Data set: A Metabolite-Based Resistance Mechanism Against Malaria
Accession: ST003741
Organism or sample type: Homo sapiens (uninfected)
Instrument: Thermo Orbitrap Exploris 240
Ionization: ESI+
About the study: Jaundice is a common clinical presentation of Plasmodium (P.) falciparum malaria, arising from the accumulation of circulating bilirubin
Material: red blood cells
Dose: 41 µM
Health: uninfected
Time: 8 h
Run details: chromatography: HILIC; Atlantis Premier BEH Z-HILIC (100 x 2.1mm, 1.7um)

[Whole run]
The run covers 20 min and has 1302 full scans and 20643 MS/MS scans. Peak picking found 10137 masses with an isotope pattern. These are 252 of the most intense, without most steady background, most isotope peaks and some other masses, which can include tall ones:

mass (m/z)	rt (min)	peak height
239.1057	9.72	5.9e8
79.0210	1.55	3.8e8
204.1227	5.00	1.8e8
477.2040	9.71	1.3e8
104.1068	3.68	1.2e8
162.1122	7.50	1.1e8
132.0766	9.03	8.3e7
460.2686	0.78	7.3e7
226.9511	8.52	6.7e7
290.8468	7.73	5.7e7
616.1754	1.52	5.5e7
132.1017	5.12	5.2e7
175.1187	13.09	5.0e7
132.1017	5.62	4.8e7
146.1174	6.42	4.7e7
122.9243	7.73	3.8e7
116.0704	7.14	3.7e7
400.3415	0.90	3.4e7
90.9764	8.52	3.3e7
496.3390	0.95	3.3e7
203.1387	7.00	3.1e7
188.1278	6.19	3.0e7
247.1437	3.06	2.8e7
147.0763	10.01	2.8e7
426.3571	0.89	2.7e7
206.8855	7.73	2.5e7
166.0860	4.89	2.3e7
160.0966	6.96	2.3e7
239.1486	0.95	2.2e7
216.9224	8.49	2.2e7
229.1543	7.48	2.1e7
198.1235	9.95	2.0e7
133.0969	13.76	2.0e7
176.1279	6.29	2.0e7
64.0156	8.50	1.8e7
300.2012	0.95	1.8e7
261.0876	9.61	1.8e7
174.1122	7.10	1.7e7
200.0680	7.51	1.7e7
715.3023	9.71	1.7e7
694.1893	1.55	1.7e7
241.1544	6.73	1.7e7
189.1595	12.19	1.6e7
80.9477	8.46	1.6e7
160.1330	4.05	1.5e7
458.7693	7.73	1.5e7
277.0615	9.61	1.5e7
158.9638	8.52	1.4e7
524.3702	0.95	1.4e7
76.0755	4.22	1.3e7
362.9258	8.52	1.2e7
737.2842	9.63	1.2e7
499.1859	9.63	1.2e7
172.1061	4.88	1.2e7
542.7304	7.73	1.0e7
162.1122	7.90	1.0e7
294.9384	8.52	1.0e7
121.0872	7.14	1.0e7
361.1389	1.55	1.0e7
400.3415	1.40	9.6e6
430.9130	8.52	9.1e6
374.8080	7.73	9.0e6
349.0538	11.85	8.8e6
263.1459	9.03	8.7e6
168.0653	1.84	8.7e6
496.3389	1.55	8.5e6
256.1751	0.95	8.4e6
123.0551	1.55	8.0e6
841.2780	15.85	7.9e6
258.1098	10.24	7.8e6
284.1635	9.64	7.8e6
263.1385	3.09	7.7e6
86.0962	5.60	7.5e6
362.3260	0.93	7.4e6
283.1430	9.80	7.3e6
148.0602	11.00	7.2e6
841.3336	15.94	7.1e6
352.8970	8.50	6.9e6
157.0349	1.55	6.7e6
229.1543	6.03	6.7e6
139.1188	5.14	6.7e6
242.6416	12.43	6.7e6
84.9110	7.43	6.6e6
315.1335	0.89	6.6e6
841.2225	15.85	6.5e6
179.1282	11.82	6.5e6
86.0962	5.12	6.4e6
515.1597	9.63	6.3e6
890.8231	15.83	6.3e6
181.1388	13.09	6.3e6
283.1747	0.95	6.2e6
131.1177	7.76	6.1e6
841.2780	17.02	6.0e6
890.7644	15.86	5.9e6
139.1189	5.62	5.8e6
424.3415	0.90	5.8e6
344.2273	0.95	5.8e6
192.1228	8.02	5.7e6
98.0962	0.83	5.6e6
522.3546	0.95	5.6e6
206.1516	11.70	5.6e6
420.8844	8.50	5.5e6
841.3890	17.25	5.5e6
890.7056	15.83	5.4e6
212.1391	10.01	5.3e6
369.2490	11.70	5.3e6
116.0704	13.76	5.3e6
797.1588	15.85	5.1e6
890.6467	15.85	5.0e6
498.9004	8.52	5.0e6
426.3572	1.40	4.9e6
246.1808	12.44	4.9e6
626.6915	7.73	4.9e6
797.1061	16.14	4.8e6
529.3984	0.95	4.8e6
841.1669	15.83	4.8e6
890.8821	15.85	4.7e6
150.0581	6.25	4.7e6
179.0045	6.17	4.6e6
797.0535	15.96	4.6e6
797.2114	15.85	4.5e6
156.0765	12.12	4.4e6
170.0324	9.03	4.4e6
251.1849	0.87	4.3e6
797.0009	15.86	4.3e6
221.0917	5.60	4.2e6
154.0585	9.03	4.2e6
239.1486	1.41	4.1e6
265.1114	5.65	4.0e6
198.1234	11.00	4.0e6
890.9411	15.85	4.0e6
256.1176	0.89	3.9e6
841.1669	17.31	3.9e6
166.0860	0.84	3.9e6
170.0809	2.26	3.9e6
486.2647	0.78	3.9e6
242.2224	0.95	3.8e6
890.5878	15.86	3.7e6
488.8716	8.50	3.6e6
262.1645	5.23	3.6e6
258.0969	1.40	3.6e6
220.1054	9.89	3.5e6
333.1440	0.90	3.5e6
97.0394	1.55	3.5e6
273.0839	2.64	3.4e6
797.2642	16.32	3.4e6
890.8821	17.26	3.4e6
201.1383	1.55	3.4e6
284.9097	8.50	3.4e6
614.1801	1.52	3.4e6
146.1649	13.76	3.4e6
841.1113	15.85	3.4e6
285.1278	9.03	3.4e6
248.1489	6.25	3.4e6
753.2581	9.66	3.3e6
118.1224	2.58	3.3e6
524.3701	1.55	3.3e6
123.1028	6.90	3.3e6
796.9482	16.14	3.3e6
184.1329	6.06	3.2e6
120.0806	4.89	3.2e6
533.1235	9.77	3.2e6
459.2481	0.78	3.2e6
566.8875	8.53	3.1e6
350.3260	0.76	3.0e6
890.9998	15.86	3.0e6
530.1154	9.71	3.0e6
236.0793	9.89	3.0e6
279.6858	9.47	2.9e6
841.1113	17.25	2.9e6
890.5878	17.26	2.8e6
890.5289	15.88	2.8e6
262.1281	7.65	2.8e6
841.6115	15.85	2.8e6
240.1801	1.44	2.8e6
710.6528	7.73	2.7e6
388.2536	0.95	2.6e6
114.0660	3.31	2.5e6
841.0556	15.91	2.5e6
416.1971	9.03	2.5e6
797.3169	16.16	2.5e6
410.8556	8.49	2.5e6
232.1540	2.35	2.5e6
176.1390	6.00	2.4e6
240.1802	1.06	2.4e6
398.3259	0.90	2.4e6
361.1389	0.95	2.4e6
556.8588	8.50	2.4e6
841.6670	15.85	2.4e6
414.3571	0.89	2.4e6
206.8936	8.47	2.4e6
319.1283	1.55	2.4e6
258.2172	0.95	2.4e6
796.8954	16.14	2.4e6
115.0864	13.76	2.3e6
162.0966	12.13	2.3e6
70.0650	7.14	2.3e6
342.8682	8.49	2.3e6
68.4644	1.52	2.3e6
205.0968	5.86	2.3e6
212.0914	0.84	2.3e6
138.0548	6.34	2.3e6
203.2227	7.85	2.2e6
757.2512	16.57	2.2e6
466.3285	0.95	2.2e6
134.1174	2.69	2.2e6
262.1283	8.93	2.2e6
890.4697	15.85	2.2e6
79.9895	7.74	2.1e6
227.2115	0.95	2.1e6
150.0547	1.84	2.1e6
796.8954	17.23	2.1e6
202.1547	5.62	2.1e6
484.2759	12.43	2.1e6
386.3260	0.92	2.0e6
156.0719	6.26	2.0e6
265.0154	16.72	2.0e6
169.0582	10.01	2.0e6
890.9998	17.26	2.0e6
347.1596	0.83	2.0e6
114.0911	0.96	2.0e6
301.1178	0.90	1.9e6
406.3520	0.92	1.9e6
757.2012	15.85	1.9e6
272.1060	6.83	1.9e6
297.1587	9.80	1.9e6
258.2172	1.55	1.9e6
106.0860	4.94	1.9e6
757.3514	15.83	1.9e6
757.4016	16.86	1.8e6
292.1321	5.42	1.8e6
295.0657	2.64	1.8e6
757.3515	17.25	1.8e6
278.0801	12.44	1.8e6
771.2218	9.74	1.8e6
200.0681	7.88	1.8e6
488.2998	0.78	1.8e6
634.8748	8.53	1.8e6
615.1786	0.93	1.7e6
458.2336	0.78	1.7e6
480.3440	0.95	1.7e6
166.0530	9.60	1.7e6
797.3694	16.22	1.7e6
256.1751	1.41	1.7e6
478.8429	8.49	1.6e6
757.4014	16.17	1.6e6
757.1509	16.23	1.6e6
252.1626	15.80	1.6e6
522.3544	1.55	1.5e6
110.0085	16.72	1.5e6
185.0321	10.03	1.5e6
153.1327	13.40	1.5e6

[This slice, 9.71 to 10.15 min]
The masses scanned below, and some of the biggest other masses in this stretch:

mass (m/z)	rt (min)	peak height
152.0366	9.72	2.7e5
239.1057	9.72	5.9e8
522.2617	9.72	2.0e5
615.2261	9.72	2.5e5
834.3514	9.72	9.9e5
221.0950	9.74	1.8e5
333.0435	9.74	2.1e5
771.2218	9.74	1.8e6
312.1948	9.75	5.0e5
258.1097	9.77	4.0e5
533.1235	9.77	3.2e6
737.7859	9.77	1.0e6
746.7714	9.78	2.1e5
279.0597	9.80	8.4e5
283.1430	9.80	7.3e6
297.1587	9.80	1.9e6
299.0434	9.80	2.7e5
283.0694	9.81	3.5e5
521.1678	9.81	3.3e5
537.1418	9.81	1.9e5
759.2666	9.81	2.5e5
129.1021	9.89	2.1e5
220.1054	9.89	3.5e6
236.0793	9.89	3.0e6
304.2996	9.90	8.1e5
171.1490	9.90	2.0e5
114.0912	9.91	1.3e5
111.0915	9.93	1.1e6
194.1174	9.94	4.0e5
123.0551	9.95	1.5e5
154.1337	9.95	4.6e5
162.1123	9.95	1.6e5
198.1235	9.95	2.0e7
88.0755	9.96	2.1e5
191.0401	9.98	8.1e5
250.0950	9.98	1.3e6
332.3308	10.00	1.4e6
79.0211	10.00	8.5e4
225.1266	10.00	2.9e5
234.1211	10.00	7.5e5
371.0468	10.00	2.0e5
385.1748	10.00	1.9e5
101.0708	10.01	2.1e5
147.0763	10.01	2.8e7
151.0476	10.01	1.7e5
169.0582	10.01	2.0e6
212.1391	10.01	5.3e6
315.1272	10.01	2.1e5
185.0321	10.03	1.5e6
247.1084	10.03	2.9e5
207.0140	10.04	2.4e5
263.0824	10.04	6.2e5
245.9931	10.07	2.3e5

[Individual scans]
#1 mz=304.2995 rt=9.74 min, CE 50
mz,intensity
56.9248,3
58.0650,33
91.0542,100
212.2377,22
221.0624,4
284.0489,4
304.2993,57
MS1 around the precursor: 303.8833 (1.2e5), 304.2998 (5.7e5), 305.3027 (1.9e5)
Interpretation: Ion formula C21H38N+; adduct and structure open. Confidence 1.00. Class: Benzene and substituted derivatives.
Peaks:
- 304.2993: C21H38N+ precursor
- 212.2377: C14H30N+ (C7H8 lost)
- 91.0542: C7H7+
- 58.0650: C3H8N+

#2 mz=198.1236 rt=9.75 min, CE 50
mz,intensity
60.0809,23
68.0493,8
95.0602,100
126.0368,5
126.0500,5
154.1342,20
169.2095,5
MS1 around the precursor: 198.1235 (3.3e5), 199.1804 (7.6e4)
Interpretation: Likely Hercynine, C[N+](C)(C)C(Cc1cnc[nH]1)C(=O)[O-] (C9H15N3O2, [M+H]+). Confidence 0.70. Class: Carboxylic acids and derivatives.
Peaks:
- 154.1342: C8H16N3+ (CO2 lost)
- 95.0602: C5H7N2+
- 68.0493: C4H6N+
- 60.0809: C3H10N+ protonated trimethylamine
Chance of each structure for C9H15N3O2 [M+H]+:
- 0.70 Hercynine, C[N+](C)(C)C(Cc1cnc[nH]1)C(=O)[O-]
- 0.30 none of these

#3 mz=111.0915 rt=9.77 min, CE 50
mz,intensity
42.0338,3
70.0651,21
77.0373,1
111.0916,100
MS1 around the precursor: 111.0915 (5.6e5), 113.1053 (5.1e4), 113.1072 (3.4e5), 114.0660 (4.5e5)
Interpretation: Ion formula C6H11N2+; adduct and structure open. Confidence 0.99.
Peaks:
- 111.0916: C6H11N2+ precursor
- 70.0651: C4H8N+ (C2H3N lost)
- 42.0338: C2H4N+ (C4H7N lost)

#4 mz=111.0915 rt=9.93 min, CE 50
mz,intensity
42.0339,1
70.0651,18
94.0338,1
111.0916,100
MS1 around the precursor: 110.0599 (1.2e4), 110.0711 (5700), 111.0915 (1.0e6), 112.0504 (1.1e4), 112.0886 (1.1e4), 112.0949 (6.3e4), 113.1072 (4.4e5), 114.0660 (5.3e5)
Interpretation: Ion formula C6H11N2+; adduct and structure open. Confidence 0.99.
Peaks:
- 111.0916: C6H11N2+ precursor
- 70.0651: C4H8N+ (C2H3N lost)
- 42.0339: C2H4N+ (C4H7N lost)

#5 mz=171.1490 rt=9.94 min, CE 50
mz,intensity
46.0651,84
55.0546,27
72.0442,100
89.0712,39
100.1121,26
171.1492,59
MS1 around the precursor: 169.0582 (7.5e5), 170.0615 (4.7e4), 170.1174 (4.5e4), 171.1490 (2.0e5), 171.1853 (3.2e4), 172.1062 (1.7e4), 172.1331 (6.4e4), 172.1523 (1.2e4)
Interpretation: C9H19N2O+; most likely C9H18N2O as [M+H]+. No structure assigned. Confidence 0.99. Class: Organic carbonic acids and derivatives.
Peaks:
- 171.1492: C9H19N2O+ precursor
- 100.1121: C6H14N+ (C3H5NO lost)
- 89.0712: C3H9N2O+ (C6H10 lost)
- 72.0442: C3H6NO+ (C6H13N lost)
- 55.0546: C4H7+
- 46.0651: C2H8N+
Chance of each structure for C9H18N2O [M+H]+:
- 0.31 3-Cyclohexyl-1,1-dimethylurea, CN(C)C(=O)NC1CCCCC1
- 0.69 none of these

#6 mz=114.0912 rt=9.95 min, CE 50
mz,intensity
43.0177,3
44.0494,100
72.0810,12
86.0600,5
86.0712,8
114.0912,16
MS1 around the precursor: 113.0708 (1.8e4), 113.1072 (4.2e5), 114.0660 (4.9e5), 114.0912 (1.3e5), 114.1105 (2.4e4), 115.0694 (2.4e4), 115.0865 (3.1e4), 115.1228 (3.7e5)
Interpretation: Ion formula C6H12NO+; adduct and structure open. Confidence 0.97.
Peaks:
- 114.0912: C6H12NO+ precursor
- 86.0600: C4H8NO+ (C2H4 lost)
- 72.0810: C4H10N+ (C2H2O lost)
- 44.0494: C2H6N+ (C4H6O lost)

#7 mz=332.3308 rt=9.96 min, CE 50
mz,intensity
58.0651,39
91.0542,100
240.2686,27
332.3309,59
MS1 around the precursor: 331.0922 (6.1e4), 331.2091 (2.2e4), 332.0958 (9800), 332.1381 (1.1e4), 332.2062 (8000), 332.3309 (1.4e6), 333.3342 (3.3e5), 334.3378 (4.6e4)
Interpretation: Ion formula C23H42N+; adduct and structure open. Confidence 1.00. Class: Benzene and substituted derivatives.
Peaks:
- 332.3309: C23H42N+ precursor
- 240.2686: C16H34N+ (C7H8 lost)
- 91.0542: C7H7+
- 58.0651: C3H8N+

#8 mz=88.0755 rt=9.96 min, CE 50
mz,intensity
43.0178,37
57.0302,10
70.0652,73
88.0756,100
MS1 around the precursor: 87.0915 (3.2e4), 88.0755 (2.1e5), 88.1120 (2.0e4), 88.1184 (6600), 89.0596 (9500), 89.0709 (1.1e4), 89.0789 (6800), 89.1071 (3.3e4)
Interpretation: Ion formula C4H10NO+; adduct and structure open. Possibly formed in the source. Confidence 1.00.
Peaks:
- 88.0756: C4H10NO+ precursor
- 70.0652: C4H8N+ (H2O lost)
- 43.0178: C2H3O+ (C2H7N lost)

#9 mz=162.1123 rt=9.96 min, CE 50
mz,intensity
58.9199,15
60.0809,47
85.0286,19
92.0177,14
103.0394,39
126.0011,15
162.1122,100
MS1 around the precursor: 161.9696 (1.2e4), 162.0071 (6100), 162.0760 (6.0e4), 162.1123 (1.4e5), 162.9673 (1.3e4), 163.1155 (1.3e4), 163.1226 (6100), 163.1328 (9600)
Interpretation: Ion formula C7H16NO3+; adduct and structure open. Confidence 1.00.
Peaks:
- 162.1122: C7H16NO3+ precursor
- 103.0394: C4H7O3+ (C3H9N lost)
- 85.0286: C4H5O2+
- 60.0809: C3H10N+

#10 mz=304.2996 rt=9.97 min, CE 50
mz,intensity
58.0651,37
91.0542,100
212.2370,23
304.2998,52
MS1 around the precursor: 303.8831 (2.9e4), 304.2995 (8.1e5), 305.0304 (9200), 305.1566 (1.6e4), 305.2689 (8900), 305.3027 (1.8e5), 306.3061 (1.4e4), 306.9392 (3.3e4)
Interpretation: Benzododecinium, CCCCCCCCCCCC[N+](C)(C)Cc1ccccc1 or a close isomer (C21H38N, [M]+). Confidence 0.97. Class: Benzene and substituted derivatives.
Peaks:
- 304.2998: C21H38N+ precursor
- 212.2370: C14H30N+ (C7H8 lost)
- 91.0542: C7H7+
- 58.0651: C3H8N+

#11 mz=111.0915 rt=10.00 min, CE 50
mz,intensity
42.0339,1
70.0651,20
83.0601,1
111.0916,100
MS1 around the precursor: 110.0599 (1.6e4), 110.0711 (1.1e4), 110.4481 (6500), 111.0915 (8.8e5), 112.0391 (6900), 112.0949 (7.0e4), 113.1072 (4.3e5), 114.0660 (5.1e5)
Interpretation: Ion formula C6H11N2+; adduct and structure open. Confidence 1.00.
Peaks:
- 111.0916: C6H11N2+ precursor
- 83.0601: C4H7N2+ (C2H4 lost)
- 70.0651: C4H8N+ (C2H3N lost)
- 42.0339: C2H4N+ (C4H7N lost)

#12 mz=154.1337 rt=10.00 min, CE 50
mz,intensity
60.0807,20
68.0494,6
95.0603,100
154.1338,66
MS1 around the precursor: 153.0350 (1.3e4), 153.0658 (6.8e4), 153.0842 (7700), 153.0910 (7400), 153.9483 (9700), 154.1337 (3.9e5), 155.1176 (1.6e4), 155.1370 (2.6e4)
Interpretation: This mass peaks at the same time as that of scan 2, which has this ion among its fragments, so it may be a piece formed before the scan. From this scan alone: Ion formula C8H16N3+; adduct and structure open. Possibly formed in the source. Confidence 1.00.
Peaks:
- 154.1338: C8H16N3+ precursor
- 95.0603: C5H7N2+ (C3H9N lost)
- 68.0494: C4H6N+ (C4H10N2 lost)
- 60.0807: C3H10N+ (C5H6N2 lost)

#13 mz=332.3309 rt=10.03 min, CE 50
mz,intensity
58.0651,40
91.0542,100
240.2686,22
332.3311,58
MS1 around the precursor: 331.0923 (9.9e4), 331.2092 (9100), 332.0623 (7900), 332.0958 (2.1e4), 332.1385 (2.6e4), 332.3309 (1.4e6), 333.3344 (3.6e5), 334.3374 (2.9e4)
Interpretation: Ion formula C23H42N+; adduct and structure open. Confidence 1.00. Class: Benzene and substituted derivatives.
Peaks:
- 332.3311: C23H42N+ precursor
- 240.2686: C16H34N+ (C7H8 lost)
- 91.0542: C7H7+
- 58.0651: C3H8N+

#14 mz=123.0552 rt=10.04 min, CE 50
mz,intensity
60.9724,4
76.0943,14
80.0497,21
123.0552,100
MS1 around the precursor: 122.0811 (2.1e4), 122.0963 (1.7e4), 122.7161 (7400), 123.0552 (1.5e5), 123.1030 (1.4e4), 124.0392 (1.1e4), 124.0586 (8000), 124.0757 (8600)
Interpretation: C6H7N2O+; most likely C6H6N2O as [M+H]+. No structure assigned. Confidence 0.84.
Peaks:
- 123.0552: C6H7N2O+ precursor
- 80.0497: C5H6N+ (HNCO lost)
Chance of each structure for C6H6N2O [M+H]+:
- 0.43 Nicotinamide, NC(=O)c1cccnc1
- 0.16 4H-pyrrolo[1,2-e][1,2,5]oxadiazine, C1=NOc2cccn2C1
- 0.09 Isonicotinamide, NC(=O)c1ccncc1
- 0.32 none of these

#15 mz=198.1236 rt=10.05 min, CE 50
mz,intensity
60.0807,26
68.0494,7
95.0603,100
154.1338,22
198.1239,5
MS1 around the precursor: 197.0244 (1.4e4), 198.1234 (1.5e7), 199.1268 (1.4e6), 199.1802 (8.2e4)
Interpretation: Likely Hercynine, C[N+](C)(C)C(Cc1cnc[nH]1)C(=O)[O-] (C9H15N3O2, [M+H]+). Confidence 0.71. Class: Carboxylic acids and derivatives.
Peaks:
- 198.1239: C9H16N3O2+ precursor
- 154.1338: C8H16N3+ (CO2 lost)
- 95.0603: C5H7N2+
- 68.0494: C4H6N+
- 60.0807: C3H10N+ protonated trimethylamine
Chance of each structure for C9H15N3O2 [M+H]+:
- 0.71 Hercynine, C[N+](C)(C)C(Cc1cnc[nH]1)C(=O)[O-]
- 0.29 none of these

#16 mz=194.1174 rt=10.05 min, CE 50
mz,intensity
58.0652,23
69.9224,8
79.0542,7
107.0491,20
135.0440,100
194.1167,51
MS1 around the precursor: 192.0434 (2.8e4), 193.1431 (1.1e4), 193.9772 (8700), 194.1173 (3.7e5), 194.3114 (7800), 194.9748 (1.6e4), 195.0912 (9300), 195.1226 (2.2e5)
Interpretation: Mass differences fit C3H9N to 135.0440. By mass alone: 107.0491 C7H7O+, 79.0542 C6H7+, 58.0652 C3H8N+.

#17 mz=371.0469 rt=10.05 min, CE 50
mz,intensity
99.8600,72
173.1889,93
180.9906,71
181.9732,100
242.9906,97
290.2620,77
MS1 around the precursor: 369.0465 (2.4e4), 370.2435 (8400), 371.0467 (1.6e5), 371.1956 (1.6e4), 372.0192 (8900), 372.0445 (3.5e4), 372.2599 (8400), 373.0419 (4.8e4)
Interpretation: Likely inorganic or metal-containing ion. A better scan would help confirm this. Confidence 0.78.

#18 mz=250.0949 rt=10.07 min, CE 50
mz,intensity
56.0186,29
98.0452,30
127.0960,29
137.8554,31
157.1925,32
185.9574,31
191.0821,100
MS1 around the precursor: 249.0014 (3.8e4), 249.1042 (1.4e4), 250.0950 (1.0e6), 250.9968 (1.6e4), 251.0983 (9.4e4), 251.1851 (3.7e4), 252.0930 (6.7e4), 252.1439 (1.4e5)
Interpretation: Ion formula C10H17KN3O2+; adduct and structure open. Another ion of the same compound would help confirm this. Some main peaks are unassigned, so the spectrum may be mixed.

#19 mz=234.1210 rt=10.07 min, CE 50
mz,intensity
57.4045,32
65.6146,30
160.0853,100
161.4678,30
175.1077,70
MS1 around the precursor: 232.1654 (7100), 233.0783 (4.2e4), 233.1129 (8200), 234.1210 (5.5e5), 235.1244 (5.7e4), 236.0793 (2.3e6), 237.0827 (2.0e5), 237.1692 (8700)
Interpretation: Elutes with scan 18, and together they fit one molecule, C10H17N3O2, as [M+K]+ there and [M+Na]+ here. So this ion is probably C10H17N3NaO2+.
Peaks:
- 160.0853: C7H11N3Na+ (C3H6O2 lost)

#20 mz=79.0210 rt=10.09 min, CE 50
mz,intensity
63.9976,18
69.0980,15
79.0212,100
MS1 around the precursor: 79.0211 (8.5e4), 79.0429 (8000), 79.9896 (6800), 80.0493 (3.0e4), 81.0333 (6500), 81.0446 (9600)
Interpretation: Likely Dimethyl sulfoxide, C[S+](C)[O-] (C2H6OS, [M+H]+). A better scan would help confirm this. Confidence 0.84.
Chance of each structure for C2H6OS [M+H]+:
- 0.84 Dimethyl sulfoxide, C[S+](C)[O-]
- 0.16 none of these

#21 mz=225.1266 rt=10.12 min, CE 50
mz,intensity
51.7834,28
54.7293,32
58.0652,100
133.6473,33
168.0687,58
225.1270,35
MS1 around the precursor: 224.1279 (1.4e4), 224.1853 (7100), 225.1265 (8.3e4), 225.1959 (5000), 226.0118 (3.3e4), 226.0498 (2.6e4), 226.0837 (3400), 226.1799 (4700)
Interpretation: Ion formula C8H21N2O3S+; adduct and structure open. Confidence 1.00. Class: Organic sulfonic acids and derivatives.
Peaks:
- 225.1270: C8H21N2O3S+ precursor
- 168.0687: C5H14NO3S+ (C3H7N lost)
- 58.0652: C3H8N+

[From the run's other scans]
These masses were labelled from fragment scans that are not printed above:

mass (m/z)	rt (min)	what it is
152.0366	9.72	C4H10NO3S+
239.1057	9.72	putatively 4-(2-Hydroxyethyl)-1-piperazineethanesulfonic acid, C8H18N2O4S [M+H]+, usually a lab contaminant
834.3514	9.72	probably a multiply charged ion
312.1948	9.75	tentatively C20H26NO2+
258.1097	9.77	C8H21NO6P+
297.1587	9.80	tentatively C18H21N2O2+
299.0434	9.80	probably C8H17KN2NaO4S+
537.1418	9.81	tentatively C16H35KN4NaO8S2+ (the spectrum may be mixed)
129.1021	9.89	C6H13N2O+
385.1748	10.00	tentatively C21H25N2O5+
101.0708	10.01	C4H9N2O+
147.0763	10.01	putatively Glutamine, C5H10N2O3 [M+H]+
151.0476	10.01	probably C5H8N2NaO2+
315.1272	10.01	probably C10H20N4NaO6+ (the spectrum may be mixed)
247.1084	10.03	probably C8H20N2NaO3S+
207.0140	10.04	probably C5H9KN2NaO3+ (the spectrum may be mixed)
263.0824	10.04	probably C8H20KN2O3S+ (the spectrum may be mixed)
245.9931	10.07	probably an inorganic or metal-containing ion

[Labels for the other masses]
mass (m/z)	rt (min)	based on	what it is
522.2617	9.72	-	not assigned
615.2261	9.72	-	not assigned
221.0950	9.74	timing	probably [M+H-H2O]+ of the molecule that gives 239.1057 (C8H18N2O4S), usually a lab contaminant
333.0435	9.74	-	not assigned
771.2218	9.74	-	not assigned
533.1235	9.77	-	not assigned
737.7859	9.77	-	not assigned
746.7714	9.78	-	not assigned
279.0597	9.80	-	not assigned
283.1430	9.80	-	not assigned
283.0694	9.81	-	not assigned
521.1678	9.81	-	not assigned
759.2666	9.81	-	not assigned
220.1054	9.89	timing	probably [M+Na]+ of the molecule that gives 198.1235 (likely Hercynine)
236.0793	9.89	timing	probably [M+K]+ of the molecule that gives 198.1235 (likely Hercynine)
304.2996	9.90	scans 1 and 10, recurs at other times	Benzododecinium or an isomer, C21H38N [M]+, usually a lab contaminant (perhaps background, or a peak's tail)
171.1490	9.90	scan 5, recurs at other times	probably C9H18N2O [M+H]+ (perhaps background, or a peak's tail)
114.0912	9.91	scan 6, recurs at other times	C6H12NO+ (perhaps background, or a peak's tail)
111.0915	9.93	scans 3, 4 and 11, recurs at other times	C6H11N2+ (perhaps background, or a peak's tail)
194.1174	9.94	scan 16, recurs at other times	not assigned (perhaps background, or a peak's tail)
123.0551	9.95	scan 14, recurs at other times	probably C6H6N2O [M+H]+ (perhaps background, or a peak's tail)
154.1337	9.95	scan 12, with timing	C8H16N3+, probably an in-source fragment of the molecule that gives 198.1235 (likely Hercynine)
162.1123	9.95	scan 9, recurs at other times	C7H16NO3+ (perhaps background, or a peak's tail)
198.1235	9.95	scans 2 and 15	likely Hercynine, C9H15N3O2 [M+H]+
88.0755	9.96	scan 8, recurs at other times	C4H10NO+ (perhaps background, or a peak's tail)
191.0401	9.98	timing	probably [M+2Na-H]+ of the molecule that gives 147.0763 (putatively Glutamine)
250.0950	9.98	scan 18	probably C10H17KN3O2+ (the spectrum may be mixed), which with 212.1391 and 234.1211 fits [M+K]+ of C10H17N3O2
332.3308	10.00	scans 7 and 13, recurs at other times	C23H42N+ (perhaps background, or a peak's tail)
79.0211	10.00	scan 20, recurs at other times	likely Dimethyl sulfoxide, C2H6OS [M+H]+, usually a lab contaminant (perhaps background, or a peak's tail)
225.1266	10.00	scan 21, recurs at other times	C8H21N2O3S+ (perhaps background, or a peak's tail)
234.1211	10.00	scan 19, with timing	probably [M+Na]+ of the molecule that gives 250.0950 (C10H17N3O2)
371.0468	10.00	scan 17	probably an inorganic or metal-containing ion
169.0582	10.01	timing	probably [M+Na]+ of the molecule that gives 147.0763 (putatively Glutamine)
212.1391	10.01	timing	probably [M+H]+ of the molecule that gives 250.0950 (C10H17N3O2)
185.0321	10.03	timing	probably [M+K]+ of the molecule that gives 147.0763 (putatively Glutamine)

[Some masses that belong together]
- At 9.72 min, 2 masses probably come from one molecule, putatively 4-(2-Hydroxyethyl)-1-piperazineethanesulfonic acid (C8H18N2O4S), usually a lab contaminant: 239.1057 [M+H]+ and 221.0950 [M+H-H2O]+.
- At 9.95 min, 4 masses probably come from one molecule, likely Hercynine (C9H15N3O2): 198.1235 [M+H]+, 220.1054 [M+Na]+, 236.0793 [M+K]+ and 154.1337 fragment.
- At 9.98 min, 3 masses probably come from one molecule, C10H17N3O2: 250.0950 [M+K]+, 212.1391 [M+H]+ and 234.1211 [M+Na]+.
- At 10.01 min, 4 masses probably come from one molecule, putatively Glutamine (C5H10N2O3): 147.0763 [M+H]+, 169.0582 [M+Na]+, 185.0321 [M+K]+ and 191.0401 [M+2Na-H]+.